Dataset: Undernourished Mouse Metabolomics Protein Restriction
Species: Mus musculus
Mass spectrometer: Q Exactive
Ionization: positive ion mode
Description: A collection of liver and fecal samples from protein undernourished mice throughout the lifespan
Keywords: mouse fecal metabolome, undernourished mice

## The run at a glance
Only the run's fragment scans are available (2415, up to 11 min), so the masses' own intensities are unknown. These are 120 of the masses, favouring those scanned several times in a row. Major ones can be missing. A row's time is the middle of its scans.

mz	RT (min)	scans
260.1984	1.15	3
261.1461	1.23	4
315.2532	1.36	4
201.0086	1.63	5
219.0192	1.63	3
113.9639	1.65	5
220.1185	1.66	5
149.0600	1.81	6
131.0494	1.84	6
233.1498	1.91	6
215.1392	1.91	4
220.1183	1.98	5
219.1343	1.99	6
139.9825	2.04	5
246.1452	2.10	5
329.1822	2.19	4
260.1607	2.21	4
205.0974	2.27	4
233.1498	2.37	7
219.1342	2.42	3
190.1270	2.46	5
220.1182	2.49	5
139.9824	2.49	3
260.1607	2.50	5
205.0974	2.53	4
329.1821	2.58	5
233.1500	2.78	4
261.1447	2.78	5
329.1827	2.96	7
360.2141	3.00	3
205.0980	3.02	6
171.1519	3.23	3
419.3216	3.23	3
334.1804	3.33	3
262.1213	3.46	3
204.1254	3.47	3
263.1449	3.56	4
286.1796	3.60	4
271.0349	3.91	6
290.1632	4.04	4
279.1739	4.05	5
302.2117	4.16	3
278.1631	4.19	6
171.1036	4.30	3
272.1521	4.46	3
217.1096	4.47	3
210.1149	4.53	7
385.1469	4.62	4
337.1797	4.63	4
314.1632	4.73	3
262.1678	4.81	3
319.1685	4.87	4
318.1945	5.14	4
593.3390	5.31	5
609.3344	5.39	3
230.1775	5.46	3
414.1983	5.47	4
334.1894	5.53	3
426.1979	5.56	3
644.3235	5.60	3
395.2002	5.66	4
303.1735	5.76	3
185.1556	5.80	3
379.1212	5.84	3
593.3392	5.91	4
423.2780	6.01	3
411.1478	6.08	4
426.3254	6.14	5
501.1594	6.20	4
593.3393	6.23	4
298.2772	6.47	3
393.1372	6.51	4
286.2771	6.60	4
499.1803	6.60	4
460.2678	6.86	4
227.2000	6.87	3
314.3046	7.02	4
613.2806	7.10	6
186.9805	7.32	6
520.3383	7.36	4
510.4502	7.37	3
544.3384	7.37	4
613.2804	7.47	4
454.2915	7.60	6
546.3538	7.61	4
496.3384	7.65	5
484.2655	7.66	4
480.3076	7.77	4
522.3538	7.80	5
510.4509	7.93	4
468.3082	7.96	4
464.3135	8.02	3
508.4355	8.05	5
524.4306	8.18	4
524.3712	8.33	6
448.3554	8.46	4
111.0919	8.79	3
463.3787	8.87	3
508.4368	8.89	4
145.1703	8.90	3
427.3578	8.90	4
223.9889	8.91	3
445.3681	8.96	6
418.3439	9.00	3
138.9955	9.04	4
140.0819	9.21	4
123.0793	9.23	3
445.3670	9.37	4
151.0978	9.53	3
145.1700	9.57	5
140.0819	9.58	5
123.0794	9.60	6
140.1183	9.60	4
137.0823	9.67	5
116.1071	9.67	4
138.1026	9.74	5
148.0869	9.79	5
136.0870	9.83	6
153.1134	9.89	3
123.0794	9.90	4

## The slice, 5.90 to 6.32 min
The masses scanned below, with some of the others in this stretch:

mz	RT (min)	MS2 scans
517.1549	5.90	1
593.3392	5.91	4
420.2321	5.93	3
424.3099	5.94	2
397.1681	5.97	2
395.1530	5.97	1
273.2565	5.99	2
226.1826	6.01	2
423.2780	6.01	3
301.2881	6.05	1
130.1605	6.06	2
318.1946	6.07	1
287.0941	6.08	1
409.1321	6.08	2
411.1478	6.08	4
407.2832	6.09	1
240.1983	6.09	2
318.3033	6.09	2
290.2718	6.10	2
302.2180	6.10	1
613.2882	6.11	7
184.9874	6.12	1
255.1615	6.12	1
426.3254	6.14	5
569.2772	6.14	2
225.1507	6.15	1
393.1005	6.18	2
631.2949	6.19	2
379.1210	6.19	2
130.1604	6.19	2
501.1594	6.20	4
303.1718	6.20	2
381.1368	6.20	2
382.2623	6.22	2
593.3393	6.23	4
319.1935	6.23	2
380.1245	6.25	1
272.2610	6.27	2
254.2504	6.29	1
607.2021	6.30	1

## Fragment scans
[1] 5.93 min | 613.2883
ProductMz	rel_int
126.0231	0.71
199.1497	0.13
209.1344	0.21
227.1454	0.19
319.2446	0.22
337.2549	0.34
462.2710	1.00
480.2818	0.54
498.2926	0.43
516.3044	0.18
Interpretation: Tentatively 3-Sulfocholyltaurine, CC(CCC(=O)NCCS(=O)(=O)O)C1CCC2C3C(O)CC4CC(OS(=O)(=O)O)CCC4(C)C3CC(O)C12C or a related isomer (C26H45NO10S2, [M+NH4]+). Confidence 0.52. Likely class: Steroids and steroid derivatives.
Fragment ions:
  m/z 126.0231 C2H8NO3S+
  m/z 498.2926 C23H48NO6S2+ (loss of C3HNO4)
Chance of each structure for C26H45NO10S2 [M+NH4]+:
  3-Sulfocholyltaurine, CC(CCC(=O)NCCS(=O)(=O)O)C1CCC2C3C(O)CC4CC(OS(=O)(=O)O)CCC4(C)C3CC(O)C12C, p=0.26
  CC(CCC(=O)NCCS(=O)(=O)O)C1CCC2C3C(OS(=O)(=O)O)CC4CC(O)CCC4(C)C3CC(O)C12C, p=0.16
  not listed, p=0.58

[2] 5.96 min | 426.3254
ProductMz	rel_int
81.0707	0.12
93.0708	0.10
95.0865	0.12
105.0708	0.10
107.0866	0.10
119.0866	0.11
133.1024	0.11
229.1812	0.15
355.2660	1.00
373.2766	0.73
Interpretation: [M+NH4]+ of C24H40O5; best candidate, uncertain: cholic acid, CC(CCC(=O)O)C1CCC2C3C(O)CC4CC(O)CCC4(C)C3CC(O)C12C. Confidence 0.56.
Fragment ions:
  m/z 81.0707 C6H9+
  m/z 93.0708 C7H9+
  m/z 95.0865 C7H11+
  m/z 105.0708 C8H9+
  m/z 107.0866 C8H11+
  m/z 119.0866 C9H11+
  m/z 133.1024 C10H13+
  m/z 229.1812 C13H25O3+ (loss of C11H19NO2)
  m/z 355.2660 C24H35O2+
  m/z 373.2766 C24H37O3+ (loss of 2 H2O + NH3)
Chance of each structure for C24H40O5 [M+NH4]+:
  cholic acid, CC(CCC(=O)O)C1CCC2C3C(O)CC4CC(O)CCC4(C)C3CC(O)C12C, p=0.56
  Muricholic acid, CC(CCC(=O)O)C1CCC2C3C(O)C(O)C4CC(O)CCC4(C)C3CCC12C, p=0.07
  not listed, p=0.37

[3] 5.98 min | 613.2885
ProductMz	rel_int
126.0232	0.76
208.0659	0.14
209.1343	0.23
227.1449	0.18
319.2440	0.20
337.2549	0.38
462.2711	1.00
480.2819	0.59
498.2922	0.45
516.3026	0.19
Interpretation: Tentatively 3-Sulfocholyltaurine, CC(CCC(=O)NCCS(=O)(=O)O)C1CCC2C3C(O)CC4CC(OS(=O)(=O)O)CCC4(C)C3CC(O)C12C or a related isomer (C26H45NO10S2, [M+NH4]+). Confidence 0.52.
Fragment ions:
  m/z 126.0232 C2H8NO3S+
  m/z 498.2922 C23H48NO6S2+ (loss of C3HNO4)
  m/z 516.3026 C26H46NO7S+ (loss of H3NO3S)
Chance of each structure for C26H45NO10S2 [M+NH4]+:
  3-Sulfocholyltaurine, CC(CCC(=O)NCCS(=O)(=O)O)C1CCC2C3C(O)CC4CC(OS(=O)(=O)O)CCC4(C)C3CC(O)C12C, p=0.26
  CC(CCC(=O)NCCS(=O)(=O)O)C1CCC2C3C(OS(=O)(=O)O)CC4CC(O)CCC4(C)C3CC(O)C12C, p=0.16
  not listed, p=0.58

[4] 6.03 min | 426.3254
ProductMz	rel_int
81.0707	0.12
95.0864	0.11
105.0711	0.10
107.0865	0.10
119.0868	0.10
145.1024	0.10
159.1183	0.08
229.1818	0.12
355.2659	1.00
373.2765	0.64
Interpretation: [M+NH4]+ of C24H40O5; best candidate, uncertain: Muricholic acid, CC(CCC(=O)O)C1CCC2C3C(O)C(O)C4CC(O)CCC4(C)C3CCC12C. Confidence 0.70.
Fragment ions:
  m/z 81.0707 C6H9+
  m/z 95.0864 C7H11+
  m/z 105.0711 C8H9+
  m/z 107.0865 C8H11+
  m/z 119.0868 C9H11+
  m/z 145.1024 C11H13+
  m/z 159.1183 C12H15+
  m/z 229.1818 C13H25O3+ (loss of C11H19NO2)
  m/z 355.2659 C24H35O2+
  m/z 373.2765 C24H37O3+ (loss of 2 H2O + NH3)
Chance of each structure for C24H40O5 [M+NH4]+:
  Muricholic acid, CC(CCC(=O)O)C1CCC2C3C(O)C(O)C4CC(O)CCC4(C)C3CCC12C, p=0.70
  CC(CCC(=O)O)C1CCC2C3C(O)CC4CC(O)CCC4(C)C3C(O)CC12C, p=0.05
  not listed, p=0.25

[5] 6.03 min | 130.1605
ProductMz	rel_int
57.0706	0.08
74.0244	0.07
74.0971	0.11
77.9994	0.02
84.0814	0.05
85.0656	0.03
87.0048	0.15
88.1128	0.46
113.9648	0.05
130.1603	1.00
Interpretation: Best ion formula, uncertain: C8H20N+. A better scan would help confirm this. Confidence 0.65.
Fragment ions:
  m/z 57.0706 C4H9+ (loss of C4H11N)
  m/z 74.0971 C4H12N+ (loss of C4H8)
  m/z 88.1128 C5H14N+ (loss of C3H6)
  m/z 130.1603 C8H20N+ precursor

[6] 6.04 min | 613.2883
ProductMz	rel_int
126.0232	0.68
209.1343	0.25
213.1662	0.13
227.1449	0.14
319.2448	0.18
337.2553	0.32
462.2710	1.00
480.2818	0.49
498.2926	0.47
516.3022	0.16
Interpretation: Tentatively 3-Sulfocholyltaurine, CC(CCC(=O)NCCS(=O)(=O)O)C1CCC2C3C(O)CC4CC(OS(=O)(=O)O)CCC4(C)C3CC(O)C12C or a related isomer (C26H45NO10S2, [M+NH4]+). Confidence 0.52.
Fragment ions:
  m/z 126.0232 C2H8NO3S+
  m/z 498.2926 C23H48NO6S2+ (loss of C3HNO4)
  m/z 516.3022 C26H46NO7S+ (loss of H3NO3S)
Chance of each structure for C26H45NO10S2 [M+NH4]+:
  3-Sulfocholyltaurine, CC(CCC(=O)NCCS(=O)(=O)O)C1CCC2C3C(O)CC4CC(OS(=O)(=O)O)CCC4(C)C3CC(O)C12C, p=0.26
  CC(CCC(=O)NCCS(=O)(=O)O)C1CCC2C3C(OS(=O)(=O)O)CC4CC(O)CCC4(C)C3CC(O)C12C, p=0.16
  not listed, p=0.58

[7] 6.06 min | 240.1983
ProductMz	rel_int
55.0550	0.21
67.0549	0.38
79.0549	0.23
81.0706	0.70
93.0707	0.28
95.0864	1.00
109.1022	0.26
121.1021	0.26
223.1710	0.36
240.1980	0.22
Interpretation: Best ion formula, uncertain: C14H26NO2+. A better scan would help confirm this. Confidence 0.58.
Fragment ions:
  m/z 55.0550 C4H7+ (loss of C10H19NO2)
  m/z 67.0549 C5H7+ (loss of C9H19NO2)
  m/z 79.0549 C6H7+ (loss of C8H19NO2)
  m/z 81.0706 C6H9+ (loss of C8H17NO2)
  m/z 93.0707 C7H9+ (loss of C7H17NO2)
  m/z 95.0864 C7H11+ (loss of C7H15NO2)
  m/z 109.1022 C8H13+ (loss of C6H13NO2)
  m/z 121.1021 C9H13+ (loss of C5H13NO2)
  m/z 223.1710 C14H23O2+ (loss of NH3)
  m/z 240.1980 C14H26NO2+ precursor

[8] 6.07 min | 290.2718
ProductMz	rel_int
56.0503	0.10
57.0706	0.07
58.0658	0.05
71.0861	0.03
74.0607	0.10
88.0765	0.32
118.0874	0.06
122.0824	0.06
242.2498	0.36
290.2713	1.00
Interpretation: Ion C16H36NO3+, likely [M+H]+ of C16H35NO3; structure open. Confidence 0.79. Likely class: Organonitrogen compounds. A better scan would help confirm this.
Fragment ions:
  m/z 56.0503 C3H6N+
  m/z 57.0706 C4H9+
  m/z 58.0658 C3H8N+
  m/z 71.0861 C5H11+
  m/z 74.0607 C3H8NO+
  m/z 88.0765 C4H10NO+
  m/z 118.0874 C5H12NO2+ (loss of C11H24O)
  m/z 122.0824 C4H12NO3+ (loss of C12H24)
  m/z 242.2498 C15H32NO+ (loss of CH4O2)
  m/z 290.2713 C16H36NO3+ precursor
Chance of each structure for C16H35NO3 [M+H]+:
  N,N-bis(2-hydroxyethyl)dodecan-1-amine oxide, CCCCCCCCCCCC[N+]([O-])(CCO)CCO, p=0.40
  not listed, p=0.60

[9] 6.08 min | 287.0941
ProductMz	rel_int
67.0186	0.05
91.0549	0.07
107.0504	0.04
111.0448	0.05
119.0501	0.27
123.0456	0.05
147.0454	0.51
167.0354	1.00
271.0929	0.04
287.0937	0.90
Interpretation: Best ion formula, uncertain: C16H15O5+. May be an in-source fragment. Confidence 0.65.
Fragment ions:
  m/z 67.0186 C4H3O+
  m/z 91.0549 C7H7+ (loss of C9H8O5)
  m/z 107.0504 C7H7O+ (loss of C9H8O4)
  m/z 111.0448 C6H7O2+ (loss of C10H8O3)
  m/z 119.0501 C8H7O+ (loss of C8H8O4)
  m/z 123.0456 C7H7O2+ (loss of C9H8O3)
  m/z 147.0454 C9H7O2+ (loss of C7H8O3)
  m/z 167.0354 C8H7O4+ (loss of C8H8O)
  m/z 287.0937 C16H15O5+ precursor

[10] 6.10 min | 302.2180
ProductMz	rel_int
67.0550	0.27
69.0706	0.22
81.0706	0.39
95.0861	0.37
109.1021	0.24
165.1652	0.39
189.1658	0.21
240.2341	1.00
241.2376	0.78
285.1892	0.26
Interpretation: Best ion formula, uncertain: C16H32NO2S+. A better scan would help confirm this. Confidence 0.72.
Fragment ions:
  m/z 67.0550 C5H7+
  m/z 69.0706 C5H9+
  m/z 81.0706 C6H9+
  m/z 95.0861 C7H11+
  m/z 109.1021 C8H13+ (loss of C8H19NO2S)
  m/z 165.1652 C12H21+ (loss of C4H11NO2S)
  m/z 240.2341 C15H30NO+ (loss of CH2OS)
  m/z 285.1892 C16H29O2S+ (loss of NH3)

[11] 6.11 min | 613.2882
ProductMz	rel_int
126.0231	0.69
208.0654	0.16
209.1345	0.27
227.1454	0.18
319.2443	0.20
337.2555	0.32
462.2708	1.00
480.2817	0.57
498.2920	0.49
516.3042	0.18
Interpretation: Tentatively 3-Sulfocholyltaurine, CC(CCC(=O)NCCS(=O)(=O)O)C1CCC2C3C(O)CC4CC(OS(=O)(=O)O)CCC4(C)C3CC(O)C12C or a related isomer (C26H45NO10S2, [M+NH4]+). Confidence 0.52.
Fragment ions:
  m/z 126.0231 C2H8NO3S+
  m/z 208.0654 C7H14NO4S+
  m/z 498.2920 C23H48NO6S2+ (loss of C3HNO4)
Chance of each structure for C26H45NO10S2 [M+NH4]+:
  3-Sulfocholyltaurine, CC(CCC(=O)NCCS(=O)(=O)O)C1CCC2C3C(O)CC4CC(OS(=O)(=O)O)CCC4(C)C3CC(O)C12C, p=0.26
  CC(CCC(=O)NCCS(=O)(=O)O)C1CCC2C3C(OS(=O)(=O)O)CC4CC(O)CCC4(C)C3CC(O)C12C, p=0.16
  not listed, p=0.58

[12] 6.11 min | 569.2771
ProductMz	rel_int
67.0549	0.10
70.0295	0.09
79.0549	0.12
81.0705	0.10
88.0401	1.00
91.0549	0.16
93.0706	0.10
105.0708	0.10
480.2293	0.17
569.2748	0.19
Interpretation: Ion C28H45N2O6S2+, likely [M+H]+ of C28H44N2O6S2; structure open. Confidence 0.78.
Fragment ions:
  m/z 67.0549 C5H7+
  m/z 70.0295 C3H4NO+
  m/z 79.0549 C6H7+
  m/z 81.0705 C6H9+
  m/z 88.0401 C3H6NO2+
  m/z 91.0549 C7H7+
  m/z 93.0706 C7H9+
  m/z 105.0708 C8H9+
  m/z 569.2748 C28H45N2O6S2+ precursor

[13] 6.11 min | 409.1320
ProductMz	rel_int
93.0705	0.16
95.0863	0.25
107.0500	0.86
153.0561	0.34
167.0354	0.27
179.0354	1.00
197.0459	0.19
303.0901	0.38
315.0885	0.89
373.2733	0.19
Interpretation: Ion C23H21O7+, likely [M+H]+ of C23H20O7; structure open. Confidence 0.88. Likely class: Diarylheptanoids. A better scan would help confirm this.
Fragment ions:
  m/z 93.0705 C7H9+
  m/z 95.0863 C7H11+
  m/z 107.0500 C7H7O+
  m/z 153.0561 C8H9O3+
  m/z 167.0354 C8H7O4+
  m/z 179.0354 C9H7O4+
  m/z 197.0459 C9H9O5+
  m/z 315.0885 C17H15O6+ (loss of C6H6O)

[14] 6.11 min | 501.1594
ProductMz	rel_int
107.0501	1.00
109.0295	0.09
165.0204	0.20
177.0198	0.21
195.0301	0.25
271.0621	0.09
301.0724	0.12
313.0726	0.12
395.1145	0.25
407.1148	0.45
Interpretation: Ion C29H25O8+, likely [M+H]+ of C29H24O8; structure open. A better scan would help confirm this. Confidence 0.72.
Fragment ions:
  m/z 107.0501 C7H7O+
  m/z 109.0295 C6H5O2+
  m/z 177.0198 C9H5O4+
  m/z 195.0301 C9H7O5+
  m/z 271.0621 C15H11O5+
  m/z 301.0724 C16H13O6+
  m/z 313.0726 C17H13O6+ (loss of C12H12O2)
  m/z 395.1145 C22H19O7+ (loss of C7H6O)
  m/z 407.1148 C23H19O7+ (loss of C6H6O)

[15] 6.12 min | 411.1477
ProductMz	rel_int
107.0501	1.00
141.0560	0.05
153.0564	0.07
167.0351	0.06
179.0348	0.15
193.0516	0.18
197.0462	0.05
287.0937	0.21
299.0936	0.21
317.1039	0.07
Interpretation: Ion C23H23O7+, likely [M+H]+ of C23H22O7; structure open. A better scan would help confirm this. Confidence 0.89.
Fragment ions:
  m/z 107.0501 C7H7O+
  m/z 141.0560 C7H9O3+
  m/z 153.0564 C8H9O3+
  m/z 167.0351 C8H7O4+
  m/z 179.0348 C9H7O4+
  m/z 193.0516 C10H9O4+
  m/z 197.0462 C9H9O5+
  m/z 287.0937 C16H15O5+ (loss of C7H8O2)
  m/z 299.0936 C17H15O5+ (loss of C6H8O2)
  m/z 317.1039 C17H17O6+ (loss of C6H6O)

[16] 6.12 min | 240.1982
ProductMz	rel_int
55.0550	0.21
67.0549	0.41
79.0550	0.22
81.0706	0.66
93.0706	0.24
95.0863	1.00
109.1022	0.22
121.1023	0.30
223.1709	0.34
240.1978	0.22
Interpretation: Best ion formula, uncertain: C14H26NO2+. A better scan would help confirm this. Confidence 0.53.
Fragment ions:
  m/z 55.0550 C4H7+ (loss of C10H19NO2)
  m/z 67.0549 C5H7+ (loss of C9H19NO2)
  m/z 79.0550 C6H7+ (loss of C8H19NO2)
  m/z 81.0706 C6H9+ (loss of C8H17NO2)
  m/z 93.0706 C7H9+ (loss of C7H17NO2)
  m/z 95.0863 C7H11+ (loss of C7H15NO2)
  m/z 109.1022 C8H13+ (loss of C6H13NO2)
  m/z 121.1023 C9H13+ (loss of C5H13NO2)
  m/z 223.1709 C14H23O2+ (loss of NH3)
  m/z 240.1978 C14H26NO2+ precursor

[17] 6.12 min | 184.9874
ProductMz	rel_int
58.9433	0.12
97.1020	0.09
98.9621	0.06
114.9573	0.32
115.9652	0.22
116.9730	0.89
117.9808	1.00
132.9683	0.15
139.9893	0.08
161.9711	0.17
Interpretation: Likely inorganic or metal-containing ion. Confidence 0.80.

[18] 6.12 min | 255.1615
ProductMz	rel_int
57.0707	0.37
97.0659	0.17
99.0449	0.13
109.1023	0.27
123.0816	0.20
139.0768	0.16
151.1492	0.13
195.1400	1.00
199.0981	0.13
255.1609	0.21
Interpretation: Best ion formula, uncertain: C14H23O4+. A better scan would help confirm this. Confidence 0.64.
Fragment ions:
  m/z 57.0707 C4H9+ (loss of C10H14O4)
  m/z 97.0659 C6H9O+ (loss of C8H14O3)
  m/z 99.0449 C5H7O2+ (loss of C9H16O2)
  m/z 109.1023 C8H13+ (loss of C6H10O4)
  m/z 123.0816 C8H11O+ (loss of C6H12O3)
  m/z 139.0768 C8H11O2+ (loss of C6H12O2)
  m/z 151.1492 C11H19+ (loss of C3H4O4)
  m/z 195.1400 C12H19O2+ (loss of C2H4O2)
  m/z 199.0981 C10H15O4+ (loss of C4H8)
  m/z 255.1609 C14H23O4+ precursor

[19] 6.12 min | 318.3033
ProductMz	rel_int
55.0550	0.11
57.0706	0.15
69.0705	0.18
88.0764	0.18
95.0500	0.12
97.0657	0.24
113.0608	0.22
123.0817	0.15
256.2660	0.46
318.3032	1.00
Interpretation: Best ion formula, uncertain: C18H40NO3+. Confidence 0.89.
Fragment ions:
  m/z 55.0550 C4H7+
  m/z 57.0706 C4H9+
  m/z 69.0705 C5H9+
  m/z 88.0764 C4H10NO+
  m/z 95.0500 C6H7O+
  m/z 97.0657 C6H9O+
  m/z 113.0608 C6H9O2+
  m/z 123.0817 C8H11O+
  m/z 256.2660 C16H34NO+ (loss of C2H6O2)
  m/z 318.3032 C18H40NO3+ precursor

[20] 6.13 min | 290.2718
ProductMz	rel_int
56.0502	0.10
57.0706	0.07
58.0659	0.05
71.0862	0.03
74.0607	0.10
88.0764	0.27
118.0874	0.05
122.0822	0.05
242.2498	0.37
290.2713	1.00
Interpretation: Ion C16H36NO3+, likely [M+H]+ of C16H35NO3; structure open. A better scan would help confirm this. Confidence 0.76.
Fragment ions:
  m/z 56.0502 C3H6N+
  m/z 57.0706 C4H9+
  m/z 58.0659 C3H8N+
  m/z 71.0862 C5H11+
  m/z 74.0607 C3H8NO+
  m/z 88.0764 C4H10NO+
  m/z 118.0874 C5H12NO2+ (loss of C11H24O)
  m/z 122.0822 C4H12NO3+ (loss of C12H24)
  m/z 242.2498 C15H32NO+ (loss of CH4O2)
  m/z 290.2713 C16H36NO3+ precursor
Chance of each structure for C16H35NO3 [M+H]+:
  N,N-bis(2-hydroxyethyl)dodecan-1-amine oxide, CCCCCCCCCCCC[N+]([O-])(CCO)CCO, p=0.40
  not listed, p=0.60

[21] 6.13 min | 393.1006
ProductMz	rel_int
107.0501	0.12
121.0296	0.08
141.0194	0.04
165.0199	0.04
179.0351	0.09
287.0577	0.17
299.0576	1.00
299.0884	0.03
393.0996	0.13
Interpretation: Ion C22H17O7+, likely [M+H]+ of C22H16O7; structure open. A better scan would help confirm this. Confidence 0.76.
Fragment ions:
  m/z 107.0501 C7H7O+
  m/z 121.0296 C7H5O2+
  m/z 179.0351 C9H7O4+
  m/z 287.0577 C15H11O6+ (loss of C7H6O)
  m/z 299.0576 C16H11O6+ (loss of C6H6O)
  m/z 393.0996 C22H17O7+ precursor

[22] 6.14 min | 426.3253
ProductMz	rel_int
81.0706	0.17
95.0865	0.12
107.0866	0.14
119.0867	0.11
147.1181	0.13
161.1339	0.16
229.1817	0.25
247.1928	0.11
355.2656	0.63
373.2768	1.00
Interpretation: Ion C24H44NO5+, likely [M+NH4]+ of C24H40O5; structure open. A better scan would help confirm this. Confidence 0.91.
Fragment ions:
  m/z 81.0706 C6H9+
  m/z 95.0865 C7H11+
  m/z 107.0866 C8H11+
  m/z 119.0867 C9H11+
  m/z 147.1181 C11H15+
  m/z 161.1339 C12H17+
  m/z 229.1817 C13H25O3+ (loss of C11H19NO2)
  m/z 355.2656 C24H35O2+
  m/z 373.2768 C24H37O3+ (loss of 2 H2O + NH3)

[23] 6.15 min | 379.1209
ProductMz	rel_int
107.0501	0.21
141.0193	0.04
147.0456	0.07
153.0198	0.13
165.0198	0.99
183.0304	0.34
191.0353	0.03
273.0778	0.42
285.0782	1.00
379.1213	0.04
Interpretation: Ion C22H19O6+, likely [M+H]+ of C22H18O6; structure open. A better scan would help confirm this. Confidence 0.86.
Fragment ions:
  m/z 107.0501 C7H7O+
  m/z 147.0456 C9H7O2+
  m/z 153.0198 C7H5O4+
  m/z 165.0198 C8H5O4+
  m/z 183.0304 C8H7O5+ (loss of C14H12O)
  m/z 273.0778 C15H13O5+ (loss of C7H6O)
  m/z 285.0782 C16H13O5+ (loss of C6H6O)
  m/z 379.1213 C22H19O6+ precursor
Chance of each structure for C22H18O6 [M+H]+:
  Phelligrin A, O=C1CC(c2ccc(O)cc2)Oc2cc(O)c(Cc3ccccc3O)c(O)c21, p=0.13
  O=C1CC(c2ccc(O)cc2)Oc2c(Cc3ccc(O)cc3)c(O)cc(O)c21, p=0.04
  O=C1CC(c2ccc(O)cc2)Oc2c(Cc3ccccc3O)c(O)cc(O)c21 (in silico), p=0.03
  not listed, p=0.80

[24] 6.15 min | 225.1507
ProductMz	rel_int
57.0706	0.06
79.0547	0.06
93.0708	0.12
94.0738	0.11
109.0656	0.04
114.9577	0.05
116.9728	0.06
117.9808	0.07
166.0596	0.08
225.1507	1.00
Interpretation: Composition C13H21O3+; not identified further. A better scan would help confirm this.

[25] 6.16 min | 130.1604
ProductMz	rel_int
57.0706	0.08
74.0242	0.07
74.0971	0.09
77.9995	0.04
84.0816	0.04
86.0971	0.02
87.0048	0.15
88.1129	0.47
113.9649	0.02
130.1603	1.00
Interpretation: Best ion formula, uncertain: C8H20N+. A better scan would help confirm this. Confidence 0.66.
Fragment ions:
  m/z 57.0706 C4H9+ (loss of C4H11N)
  m/z 74.0971 C4H12N+ (loss of C4H8)
  m/z 86.0971 C5H12N+ (loss of C3H8)
  m/z 88.1129 C5H14N+ (loss of C3H6)
  m/z 130.1603 C8H20N+ precursor

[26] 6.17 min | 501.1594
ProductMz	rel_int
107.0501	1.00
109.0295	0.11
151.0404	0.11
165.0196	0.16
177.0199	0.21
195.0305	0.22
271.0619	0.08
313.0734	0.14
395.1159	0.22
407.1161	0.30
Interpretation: Ion C29H25O8+, likely [M+H]+ of C29H24O8; structure open. A better scan would help confirm this. Confidence 0.82.
Fragment ions:
  m/z 107.0501 C7H7O+
  m/z 109.0295 C6H5O2+
  m/z 151.0404 C8H7O3+
  m/z 165.0196 C8H5O4+
  m/z 177.0199 C9H5O4+
  m/z 195.0305 C9H7O5+
  m/z 271.0619 C15H11O5+
  m/z 313.0734 C17H13O6+ (loss of C12H12O2)
  m/z 395.1159 C22H19O7+ (loss of C7H6O)
  m/z 407.1161 C23H19O7+ (loss of C6H6O)
Chance of each structure for C29H24O8 [M+H]+:
  gericudranin D, O=C1c2c(O)c(Cc3ccc(O)cc3)c(O)c(Cc3ccc(O)cc3)c2OC(c2ccc(O)cc2)C1O, p=0.11
  not listed, p=0.89

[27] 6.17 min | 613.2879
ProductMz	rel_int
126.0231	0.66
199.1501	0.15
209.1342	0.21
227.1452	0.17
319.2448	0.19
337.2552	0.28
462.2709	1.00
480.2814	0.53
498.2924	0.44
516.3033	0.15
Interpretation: Tentatively 3-Sulfocholyltaurine, CC(CCC(=O)NCCS(=O)(=O)O)C1CCC2C3C(O)CC4CC(OS(=O)(=O)O)CCC4(C)C3CC(O)C12C or a related isomer (C26H45NO10S2, [M+NH4]+). Confidence 0.52. Likely class: Steroids and steroid derivatives.
Fragment ions:
  m/z 126.0231 C2H8NO3S+
  m/z 498.2924 C23H48NO6S2+ (loss of C3HNO4)
Chance of each structure for C26H45NO10S2 [M+NH4]+:
  3-Sulfocholyltaurine, CC(CCC(=O)NCCS(=O)(=O)O)C1CCC2C3C(O)CC4CC(OS(=O)(=O)O)CCC4(C)C3CC(O)C12C, p=0.26
  CC(CCC(=O)NCCS(=O)(=O)O)C1CCC2C3C(OS(=O)(=O)O)CC4CC(O)CCC4(C)C3CC(O)C12C, p=0.16
  not listed, p=0.58

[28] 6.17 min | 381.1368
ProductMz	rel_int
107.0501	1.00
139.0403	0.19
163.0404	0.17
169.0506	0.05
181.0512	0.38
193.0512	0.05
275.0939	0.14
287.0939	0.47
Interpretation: Ion C22H21O6+, likely [M+H]+ of C22H20O6; structure open. A better scan would help confirm this. Confidence 0.82.
Fragment ions:
  m/z 107.0501 C7H7O+
  m/z 139.0403 C7H7O3+
  m/z 163.0404 C9H7O3+
  m/z 169.0506 C8H9O4+
  m/z 181.0512 C9H9O4+
  m/z 193.0512 C10H9O4+ (loss of C12H12O2)
  m/z 275.0939 C15H15O5+ (loss of C7H6O)
  m/z 287.0939 C16H15O5+ (loss of C6H6O)
Chance of each structure for C22H20O6 [M+H]+:
  O=C(CCc1ccc(O)cc1)c1c(O)cc(O)c(Cc2ccccc2O)c1O (in silico), p=0.14
  CC(=O)c1c(O)c(Cc2ccccc2O)c(O)c(Cc2ccccc2O)c1O, p=0.03
  not listed, p=0.83

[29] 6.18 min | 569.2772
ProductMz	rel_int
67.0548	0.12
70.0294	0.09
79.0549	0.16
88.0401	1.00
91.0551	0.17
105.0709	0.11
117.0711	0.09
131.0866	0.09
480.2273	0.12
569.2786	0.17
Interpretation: Ion C28H45N2O6S2+, likely [M+H]+ of C28H44N2O6S2; structure open. Confidence 0.78.
Fragment ions:
  m/z 67.0548 C5H7+
  m/z 70.0294 C3H4NO+
  m/z 79.0549 C6H7+
  m/z 88.0401 C3H6NO2+
  m/z 91.0551 C7H7+
  m/z 105.0709 C8H9+
  m/z 117.0711 C9H9+
  m/z 131.0866 C10H11+
  m/z 480.2273 C25H38NO4S2+ (loss of C3H7NO2)

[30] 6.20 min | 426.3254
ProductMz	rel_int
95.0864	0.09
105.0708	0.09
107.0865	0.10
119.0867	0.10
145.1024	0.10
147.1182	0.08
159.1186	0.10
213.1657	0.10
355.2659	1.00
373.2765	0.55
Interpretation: [M+NH4]+ of C24H40O5; best candidate, uncertain: cholic acid, CC(CCC(=O)O)C1CCC2C3C(O)CC4CC(O)CCC4(C)C3CC(O)C12C. A better scan would help confirm this. Confidence 0.50.
Fragment ions:
  m/z 95.0864 C7H11+
  m/z 105.0708 C8H9+
  m/z 107.0865 C8H11+
  m/z 119.0867 C9H11+
  m/z 145.1024 C11H13+
  m/z 147.1182 C11H15+
  m/z 159.1186 C12H15+
  m/z 213.1657 C16H21+
  m/z 355.2659 C24H35O2+
  m/z 373.2765 C24H37O3+ (loss of 2 H2O + NH3)
Chance of each structure for C24H40O5 [M+NH4]+:
  cholic acid, CC(CCC(=O)O)C1CCC2C3C(O)CC4CC(O)CCC4(C)C3CC(O)C12C, p=0.50
  Muricholic acid, CC(CCC(=O)O)C1CCC2C3C(O)C(O)C4CC(O)CCC4(C)C3CCC12C, p=0.06
  not listed, p=0.44

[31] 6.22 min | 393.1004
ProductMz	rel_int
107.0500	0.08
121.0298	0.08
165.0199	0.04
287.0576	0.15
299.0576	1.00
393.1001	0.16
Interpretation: Ion C22H17O7+, likely [M+H]+ of C22H16O7; structure open. A better scan would help confirm this. Confidence 0.70.
Fragment ions:
  m/z 107.0500 C7H7O+
  m/z 121.0298 C7H5O2+
  m/z 165.0199 C8H5O4+
  m/z 287.0576 C15H11O6+ (loss of C7H6O)
  m/z 299.0576 C16H11O6+ (loss of C6H6O)
  m/z 393.1001 C22H17O7+ precursor

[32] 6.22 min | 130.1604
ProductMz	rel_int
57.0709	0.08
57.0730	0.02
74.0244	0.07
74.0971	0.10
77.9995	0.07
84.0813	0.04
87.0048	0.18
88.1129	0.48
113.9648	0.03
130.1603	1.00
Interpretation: Best ion formula, uncertain: C8H20N+. A better scan would help confirm this. Confidence 0.81.
Fragment ions:
  m/z 57.0709 C4H9+ (loss of C4H11N)
  m/z 74.0971 C4H12N+ (loss of C4H8)
  m/z 88.1129 C5H14N+ (loss of C3H6)
  m/z 130.1603 C8H20N+ precursor

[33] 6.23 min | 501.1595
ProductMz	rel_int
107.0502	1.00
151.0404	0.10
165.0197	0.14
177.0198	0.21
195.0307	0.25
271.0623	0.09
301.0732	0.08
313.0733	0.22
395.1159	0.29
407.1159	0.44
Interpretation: Ion C29H25O8+, likely [M+H]+ of C29H24O8; structure open. A better scan would help confirm this. Confidence 0.70.
Fragment ions:
  m/z 107.0502 C7H7O+
  m/z 151.0404 C8H7O3+
  m/z 165.0197 C8H5O4+
  m/z 177.0198 C9H5O4+
  m/z 195.0307 C9H7O5+
  m/z 271.0623 C15H11O5+
  m/z 301.0732 C16H13O6+
  m/z 313.0733 C17H13O6+ (loss of C12H12O2)
  m/z 395.1159 C22H19O7+ (loss of C7H6O)
  m/z 407.1159 C23H19O7+ (loss of C6H6O)

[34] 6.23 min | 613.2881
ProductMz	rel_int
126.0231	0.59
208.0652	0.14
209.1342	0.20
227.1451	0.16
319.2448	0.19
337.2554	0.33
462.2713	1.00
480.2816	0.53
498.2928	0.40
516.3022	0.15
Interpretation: Tentatively 3-Sulfocholyltaurine, CC(CCC(=O)NCCS(=O)(=O)O)C1CCC2C3C(O)CC4CC(OS(=O)(=O)O)CCC4(C)C3CC(O)C12C or a related isomer (C26H45NO10S2, [M+NH4]+). Confidence 0.52. Likely class: Steroids and steroid derivatives.
Fragment ions:
  m/z 126.0231 C2H8NO3S+
  m/z 208.0652 C7H14NO4S+
  m/z 498.2928 C23H48NO6S2+ (loss of C3HNO4)
  m/z 516.3022 C26H46NO7S+ (loss of H3NO3S)
Chance of each structure for C26H45NO10S2 [M+NH4]+:
  3-Sulfocholyltaurine, CC(CCC(=O)NCCS(=O)(=O)O)C1CCC2C3C(O)CC4CC(OS(=O)(=O)O)CCC4(C)C3CC(O)C12C, p=0.26
  CC(CCC(=O)NCCS(=O)(=O)O)C1CCC2C3C(OS(=O)(=O)O)CC4CC(O)CCC4(C)C3CC(O)C12C, p=0.16
  not listed, p=0.58

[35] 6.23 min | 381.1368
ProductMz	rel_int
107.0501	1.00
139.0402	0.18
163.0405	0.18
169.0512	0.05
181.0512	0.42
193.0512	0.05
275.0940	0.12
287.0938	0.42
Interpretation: Ion C22H21O6+, likely [M+H]+ of C22H20O6; structure open. A better scan would help confirm this. Confidence 0.84.
Fragment ions:
  m/z 107.0501 C7H7O+
  m/z 139.0402 C7H7O3+
  m/z 163.0405 C9H7O3+
  m/z 169.0512 C8H9O4+
  m/z 181.0512 C9H9O4+
  m/z 193.0512 C10H9O4+ (loss of C12H12O2)
  m/z 275.0940 C15H15O5+ (loss of C7H6O)
  m/z 287.0938 C16H15O5+ (loss of C6H6O)
Chance of each structure for C22H20O6 [M+H]+:
  O=C(CCc1ccc(O)cc1)c1c(O)cc(O)c(Cc2ccccc2O)c1O (in silico), p=0.14
  CC(=O)c1c(O)c(Cc2ccccc2O)c(O)c(Cc2ccccc2O)c1O, p=0.03
  not listed, p=0.83

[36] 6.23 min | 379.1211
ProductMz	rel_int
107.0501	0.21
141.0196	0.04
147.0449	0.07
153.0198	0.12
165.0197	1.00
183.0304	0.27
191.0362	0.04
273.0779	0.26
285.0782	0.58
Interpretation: Ion C22H19O6+, likely [M+H]+ of C22H18O6; structure open. A better scan would help confirm this. Confidence 0.87.
Fragment ions:
  m/z 107.0501 C7H7O+
  m/z 141.0196 C6H5O4+
  m/z 147.0449 C9H7O2+
  m/z 153.0198 C7H5O4+
  m/z 165.0197 C8H5O4+
  m/z 183.0304 C8H7O5+ (loss of C14H12O)
  m/z 273.0779 C15H13O5+ (loss of C7H6O)
  m/z 285.0782 C16H13O5+ (loss of C6H6O)
Chance of each structure for C22H18O6 [M+H]+:
  Phelligrin A, O=C1CC(c2ccc(O)cc2)Oc2cc(O)c(Cc3ccccc3O)c(O)c21, p=0.13
  O=C1CC(c2ccc(O)cc2)Oc2c(Cc3ccc(O)cc3)c(O)cc(O)c21, p=0.04
  O=C1CC(c2ccc(O)cc2)Oc2c(Cc3ccccc3O)c(O)cc(O)c21 (in silico), p=0.03
  not listed, p=0.80

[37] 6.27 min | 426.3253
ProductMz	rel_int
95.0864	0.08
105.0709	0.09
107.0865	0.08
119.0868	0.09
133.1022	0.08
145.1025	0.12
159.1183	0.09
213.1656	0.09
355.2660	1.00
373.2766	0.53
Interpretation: [M+NH4]+ of C24H40O5; probably cholic acid, CC(CCC(=O)O)C1CCC2C3C(O)CC4CC(O)CCC4(C)C3CC(O)C12C or a near isomer. Confidence 0.85. Likely class: Steroids and steroid derivatives. A better scan would help confirm this.
Fragment ions:
  m/z 95.0864 C7H11+
  m/z 105.0709 C8H9+
  m/z 107.0865 C8H11+
  m/z 119.0868 C9H11+
  m/z 133.1022 C10H13+
  m/z 145.1025 C11H13+
  m/z 159.1183 C12H15+
  m/z 213.1656 C16H21+
  m/z 355.2660 C24H35O2+
  m/z 373.2766 C24H37O3+ (loss of 2 H2O + NH3)
Chance of each structure for C24H40O5 [M+NH4]+:
  cholic acid, CC(CCC(=O)O)C1CCC2C3C(O)CC4CC(O)CCC4(C)C3CC(O)C12C, p=0.46
  Muricholic acid, CC(CCC(=O)O)C1CCC2C3C(O)C(O)C4CC(O)CCC4(C)C3CCC12C, p=0.06
  not listed, p=0.48

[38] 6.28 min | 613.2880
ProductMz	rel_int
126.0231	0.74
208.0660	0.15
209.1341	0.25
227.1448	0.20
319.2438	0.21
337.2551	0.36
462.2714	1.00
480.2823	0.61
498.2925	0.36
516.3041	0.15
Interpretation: Tentatively 3-Sulfocholyltaurine, CC(CCC(=O)NCCS(=O)(=O)O)C1CCC2C3C(O)CC4CC(OS(=O)(=O)O)CCC4(C)C3CC(O)C12C or a related isomer (C26H45NO10S2, [M+NH4]+). Confidence 0.52.
Fragment ions:
  m/z 126.0231 C2H8NO3S+
  m/z 498.2925 C23H48NO6S2+ (loss of C3HNO4)
Chance of each structure for C26H45NO10S2 [M+NH4]+:
  3-Sulfocholyltaurine, CC(CCC(=O)NCCS(=O)(=O)O)C1CCC2C3C(O)CC4CC(OS(=O)(=O)O)CCC4(C)C3CC(O)C12C, p=0.26
  CC(CCC(=O)NCCS(=O)(=O)O)C1CCC2C3C(OS(=O)(=O)O)CC4CC(O)CCC4(C)C3CC(O)C12C, p=0.16
  not listed, p=0.58

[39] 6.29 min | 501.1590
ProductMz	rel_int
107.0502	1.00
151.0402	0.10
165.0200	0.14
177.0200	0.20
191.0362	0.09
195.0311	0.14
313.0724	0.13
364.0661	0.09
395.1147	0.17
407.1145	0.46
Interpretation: Best ion formula, uncertain: C29H25O8+. A better scan would help confirm this. Confidence 0.74.
Fragment ions:
  m/z 107.0502 C7H7O+
  m/z 151.0402 C8H7O3+
  m/z 165.0200 C8H5O4+
  m/z 177.0200 C9H5O4+
  m/z 195.0311 C9H7O5+
  m/z 313.0724 C17H13O6+ (loss of C12H12O2)
  m/z 395.1147 C22H19O7+ (loss of C7H6O)
  m/z 407.1145 C23H19O7+ (loss of C6H6O)

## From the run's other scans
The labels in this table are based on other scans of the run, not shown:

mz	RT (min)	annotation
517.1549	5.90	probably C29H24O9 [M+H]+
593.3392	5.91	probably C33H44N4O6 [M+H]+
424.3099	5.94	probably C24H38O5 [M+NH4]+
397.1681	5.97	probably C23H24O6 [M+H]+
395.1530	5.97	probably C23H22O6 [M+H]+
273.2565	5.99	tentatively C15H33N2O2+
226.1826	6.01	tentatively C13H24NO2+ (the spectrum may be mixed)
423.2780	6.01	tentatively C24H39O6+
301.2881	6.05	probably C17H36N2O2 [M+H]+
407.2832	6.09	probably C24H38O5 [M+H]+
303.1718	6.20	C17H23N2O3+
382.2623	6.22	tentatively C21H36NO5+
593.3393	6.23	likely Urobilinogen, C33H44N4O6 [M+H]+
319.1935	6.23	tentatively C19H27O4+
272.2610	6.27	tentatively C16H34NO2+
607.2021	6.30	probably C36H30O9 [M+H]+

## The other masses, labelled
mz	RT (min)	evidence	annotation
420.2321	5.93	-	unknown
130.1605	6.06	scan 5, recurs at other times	tentatively C8H20N+ (perhaps background, or a peak's tail)
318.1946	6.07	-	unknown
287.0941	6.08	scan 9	tentatively C16H15O5+
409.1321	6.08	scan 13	probably C23H20O7 [M+H]+
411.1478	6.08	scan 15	probably C23H22O7 [M+H]+
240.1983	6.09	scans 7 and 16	tentatively C14H26NO2+
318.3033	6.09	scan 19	tentatively C18H40NO3+
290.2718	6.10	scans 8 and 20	probably C16H35NO3 [M+H]+
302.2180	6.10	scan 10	tentatively C16H32NO2S+
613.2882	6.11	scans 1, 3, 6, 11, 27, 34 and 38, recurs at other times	tentatively 3-Sulfocholyltaurine or an isomer, C26H45NO10S2 [M+NH4]+ (perhaps background, or a peak's tail)
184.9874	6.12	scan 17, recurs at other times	probably an inorganic or metal-containing ion (perhaps background, or a peak's tail)
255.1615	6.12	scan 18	tentatively C14H23O4+
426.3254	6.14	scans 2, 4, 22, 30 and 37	likely cholic acid or an isomer, C24H40O5 [M+NH4]+
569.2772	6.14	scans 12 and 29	probably C28H44N2O6S2 [M+H]+
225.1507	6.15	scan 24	probably C13H21O3+
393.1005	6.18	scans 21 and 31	probably C22H16O7 [M+H]+
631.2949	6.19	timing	probably [M+K]+ of the molecule that gives 593.3393 (likely Urobilinogen)
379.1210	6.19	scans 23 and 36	probably C22H18O6 [M+H]+
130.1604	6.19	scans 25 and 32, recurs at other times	tentatively C8H20N+ (perhaps background, or a peak's tail)
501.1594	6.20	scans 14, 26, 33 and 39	probably C29H24O8 [M+H]+
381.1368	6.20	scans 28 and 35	probably C22H20O6 [M+H]+
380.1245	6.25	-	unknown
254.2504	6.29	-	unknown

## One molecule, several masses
- At 6.23 min, 2 masses probably come from one molecule, likely Urobilinogen (C33H44N4O6): 593.3393 [M+H]+ and 631.2949 [M+K]+.